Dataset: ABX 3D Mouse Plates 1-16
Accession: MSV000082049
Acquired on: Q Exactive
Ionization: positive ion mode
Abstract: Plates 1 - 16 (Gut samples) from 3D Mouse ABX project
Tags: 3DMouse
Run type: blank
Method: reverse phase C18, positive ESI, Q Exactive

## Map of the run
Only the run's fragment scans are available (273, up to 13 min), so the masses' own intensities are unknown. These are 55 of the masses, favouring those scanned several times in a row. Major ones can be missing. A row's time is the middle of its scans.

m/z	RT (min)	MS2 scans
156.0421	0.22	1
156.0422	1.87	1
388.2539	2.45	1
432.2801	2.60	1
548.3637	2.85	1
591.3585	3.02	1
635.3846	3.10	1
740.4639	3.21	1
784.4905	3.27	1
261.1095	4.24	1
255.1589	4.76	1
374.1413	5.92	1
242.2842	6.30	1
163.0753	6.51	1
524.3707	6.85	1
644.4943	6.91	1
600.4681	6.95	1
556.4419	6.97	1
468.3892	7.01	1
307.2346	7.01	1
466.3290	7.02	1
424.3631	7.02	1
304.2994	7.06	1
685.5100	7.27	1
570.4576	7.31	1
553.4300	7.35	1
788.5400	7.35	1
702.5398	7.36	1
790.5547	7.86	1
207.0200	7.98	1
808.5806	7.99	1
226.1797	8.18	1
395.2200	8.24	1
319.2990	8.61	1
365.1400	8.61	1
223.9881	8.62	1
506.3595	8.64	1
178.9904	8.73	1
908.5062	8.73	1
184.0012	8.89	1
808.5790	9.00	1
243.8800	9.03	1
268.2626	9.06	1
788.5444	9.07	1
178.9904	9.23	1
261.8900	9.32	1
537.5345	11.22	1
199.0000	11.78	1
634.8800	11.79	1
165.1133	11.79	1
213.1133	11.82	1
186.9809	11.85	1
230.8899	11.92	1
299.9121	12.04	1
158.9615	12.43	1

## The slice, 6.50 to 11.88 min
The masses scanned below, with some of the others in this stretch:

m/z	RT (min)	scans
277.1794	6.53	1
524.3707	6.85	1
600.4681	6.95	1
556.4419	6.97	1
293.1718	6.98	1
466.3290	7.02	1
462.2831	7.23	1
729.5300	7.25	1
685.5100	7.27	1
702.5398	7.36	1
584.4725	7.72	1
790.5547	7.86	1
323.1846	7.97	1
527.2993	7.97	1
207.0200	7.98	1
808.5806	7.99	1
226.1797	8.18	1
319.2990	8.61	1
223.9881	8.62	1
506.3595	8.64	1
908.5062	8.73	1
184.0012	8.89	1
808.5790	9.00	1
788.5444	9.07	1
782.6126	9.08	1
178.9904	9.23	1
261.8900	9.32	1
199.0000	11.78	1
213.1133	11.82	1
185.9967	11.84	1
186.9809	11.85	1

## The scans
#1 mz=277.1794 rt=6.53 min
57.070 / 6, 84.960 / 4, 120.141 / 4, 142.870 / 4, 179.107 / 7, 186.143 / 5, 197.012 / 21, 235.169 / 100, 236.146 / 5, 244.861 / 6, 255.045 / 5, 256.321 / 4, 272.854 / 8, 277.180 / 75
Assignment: Best ion formula, uncertain: C17H25O3+.
Structure candidates for C17H24O3 [M+H]+, most likely first: (3,6-ditert-butyl-2-formylphenyl) acetate, CC(=O)Oc1c(C(C)(C)C)ccc(C(C)(C)C)c1C=O 19% | (2,6-ditert-butyl-4-formylphenyl) acetate, CC(=O)Oc1c(C(C)(C)C)cc(C=O)cc1C(C)(C)C 18% | C=C(C)Cc1c(O)cc(C(C)(C)C)c(OC(C)=O)c1C 7% | not listed 56%
Peak formulas, by exact mass: 57.070 C4H9+ | 179.107 C11H15O2+ loss of C6H10O | 235.169 C15H23O2+ loss of C2H2O | 277.180 C17H25O3+ precursor

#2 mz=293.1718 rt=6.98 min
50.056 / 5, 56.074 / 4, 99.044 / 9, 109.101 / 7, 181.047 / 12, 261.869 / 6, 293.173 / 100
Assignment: Best ion formula, uncertain: C15H26NaO4+.
Peak formulas, by exact mass: 99.044 C5H7O2+ loss of C10H19NaO2 | 109.101 C8H13+ loss of C7H13NaO4 | 181.047 C7H10NaO4+ loss of C8H16 | 293.173 C15H26NaO4+ precursor

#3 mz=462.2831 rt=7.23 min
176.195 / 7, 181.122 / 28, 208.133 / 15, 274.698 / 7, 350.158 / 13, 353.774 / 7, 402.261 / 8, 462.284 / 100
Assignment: Best ion formula, uncertain: C24H41NNaO6+.
Peak formulas, by exact mass: 181.122 C11H17O2+ | 208.133 C12H18NO2+ | 350.158 C16H25NNaO6+ loss of C8H16 | 402.261 C22H37NNaO4+ loss of C2H4O2 | 462.284 C24H41NNaO6+ precursor

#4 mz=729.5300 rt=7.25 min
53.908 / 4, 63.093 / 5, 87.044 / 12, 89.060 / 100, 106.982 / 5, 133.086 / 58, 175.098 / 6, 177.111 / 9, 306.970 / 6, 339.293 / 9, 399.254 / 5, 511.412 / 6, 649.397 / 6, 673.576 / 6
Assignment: Small ions: 133.086 C6H13O3+, 89.060 C4H9O2+, 87.044 C4H7O2+. Commonly read as 133.086 (polyethylene glycol unit), 89.060 (polyethylene glycol unit), though other structures fit.

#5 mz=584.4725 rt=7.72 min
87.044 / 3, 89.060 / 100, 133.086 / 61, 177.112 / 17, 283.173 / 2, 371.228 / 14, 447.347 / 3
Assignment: [M+NH4]+ of C30H62O9; a weak lead is CCCCCCCCCCCCCCOCCOCCOCCOCCOCCOCCOCCOCCO or something close to it. Likely class: Organooxygen compounds.
Peak formulas, by exact mass: 89.060 C4H9O2+ | 133.086 C6H13O3+ | 177.112 C8H17O4+ | 371.228 C16H35O9+

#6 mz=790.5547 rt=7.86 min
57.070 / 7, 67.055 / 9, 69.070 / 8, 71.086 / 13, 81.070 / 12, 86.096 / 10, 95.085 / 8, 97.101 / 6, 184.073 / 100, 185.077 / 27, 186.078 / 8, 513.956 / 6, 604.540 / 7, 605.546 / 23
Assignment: Ion C42H81NO10P+, likely [M+H]+ of C42H80NO10P; structure open. Likely class: Glycerophospholipids.
Peak formulas, by exact mass: 57.070 C4H9+ | 67.055 C5H7+ | 69.070 C5H9+ | 71.086 C5H11+ | 81.070 C6H9+ | 86.096 C5H12N+ | 95.085 C7H11+ | 97.101 C7H13+ | 184.073 C5H15NO4P+ | 604.540 C35H75NO4P+ loss of C7H6O6

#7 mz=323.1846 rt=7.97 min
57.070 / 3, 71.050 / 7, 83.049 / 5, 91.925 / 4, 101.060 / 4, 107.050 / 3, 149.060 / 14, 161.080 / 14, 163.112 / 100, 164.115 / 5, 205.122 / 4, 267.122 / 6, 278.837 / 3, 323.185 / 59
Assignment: Best ion formula, uncertain: C18H27O5+.
Structure candidates for C18H26O5 [M+H]+, most likely first: CC(C)(C)c1cc(CCC(=O)OCC2(CO)COC2)ccc1O (in silico) 14% | not listed 86%
Peak formulas, by exact mass: 71.050 C4H7O+ | 83.049 C5H7O+ | 149.060 C9H9O2+ loss of C9H18O3 | 161.080 C7H13O4+ loss of C11H14O | 163.112 C11H15O+ loss of C7H12O4 | 205.122 C13H17O2+ loss of C5H10O3 | 267.122 C14H19O5+ loss of C4H8 | 323.185 C18H27O5+ precursor

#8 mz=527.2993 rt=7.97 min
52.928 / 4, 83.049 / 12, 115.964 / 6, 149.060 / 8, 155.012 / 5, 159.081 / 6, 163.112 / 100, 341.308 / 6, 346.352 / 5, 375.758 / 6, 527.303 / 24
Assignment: Small ions: 163.112 C11H15O+, 83.049 C5H7O+.

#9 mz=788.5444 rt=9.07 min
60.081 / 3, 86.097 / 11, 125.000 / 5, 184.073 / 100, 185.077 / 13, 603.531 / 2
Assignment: Probably PS 36:2, C42H78NO10P, as [M+H]+.
Peak formulas, by exact mass: 86.097 C5H12N+ | 125.000 C2H6O4P+ | 184.073 C5H15NO4P+

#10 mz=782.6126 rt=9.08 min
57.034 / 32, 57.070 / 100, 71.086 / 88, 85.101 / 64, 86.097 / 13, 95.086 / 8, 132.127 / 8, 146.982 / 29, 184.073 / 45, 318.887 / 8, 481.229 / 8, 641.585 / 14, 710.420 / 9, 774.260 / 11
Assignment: Small ions: 95.086 C7H11+, 86.097 C5H12N+, 85.101 C6H13+, 71.086 C5H11+, 57.070 C4H9+, 57.034 C3H5O+.

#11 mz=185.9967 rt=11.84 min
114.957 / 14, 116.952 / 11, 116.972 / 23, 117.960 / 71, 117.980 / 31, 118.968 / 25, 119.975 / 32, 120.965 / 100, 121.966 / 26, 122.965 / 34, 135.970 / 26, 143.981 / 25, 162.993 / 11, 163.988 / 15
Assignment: Likely inorganic or metal-containing ion.

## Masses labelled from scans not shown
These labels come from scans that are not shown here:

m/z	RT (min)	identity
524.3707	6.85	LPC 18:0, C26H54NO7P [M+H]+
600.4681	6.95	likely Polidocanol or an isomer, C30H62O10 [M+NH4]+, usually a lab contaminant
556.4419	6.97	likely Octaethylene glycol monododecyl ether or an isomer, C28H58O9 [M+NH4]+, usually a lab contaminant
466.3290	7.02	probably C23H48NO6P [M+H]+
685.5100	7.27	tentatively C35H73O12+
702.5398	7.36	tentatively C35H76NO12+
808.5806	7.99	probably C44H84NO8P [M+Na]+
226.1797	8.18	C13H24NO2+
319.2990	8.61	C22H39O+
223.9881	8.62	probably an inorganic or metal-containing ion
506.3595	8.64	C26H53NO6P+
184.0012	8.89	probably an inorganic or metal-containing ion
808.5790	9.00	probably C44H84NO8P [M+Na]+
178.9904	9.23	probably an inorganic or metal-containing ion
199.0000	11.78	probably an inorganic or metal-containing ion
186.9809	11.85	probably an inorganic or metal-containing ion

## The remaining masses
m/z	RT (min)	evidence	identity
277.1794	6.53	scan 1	tentatively C17H25O3+
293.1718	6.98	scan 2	tentatively C15H26NaO4+
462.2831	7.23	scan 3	tentatively C24H41NNaO6+
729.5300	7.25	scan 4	not assigned
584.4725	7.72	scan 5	tentatively CCCCCCCCCCCCCCOCCOCCOCCOCCOCCOCCOCCOCCO or an isomer, C30H62O9 [M+NH4]+, usually a lab contaminant
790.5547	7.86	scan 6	probably C42H80NO10P [M+H]+
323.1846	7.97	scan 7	tentatively C18H27O5+
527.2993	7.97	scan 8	not assigned
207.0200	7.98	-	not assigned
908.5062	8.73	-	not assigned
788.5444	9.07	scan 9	likely PS 36:2, C42H78NO10P [M+H]+
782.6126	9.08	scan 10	not assigned
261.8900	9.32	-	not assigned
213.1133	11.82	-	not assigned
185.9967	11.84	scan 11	probably an inorganic or metal-containing ion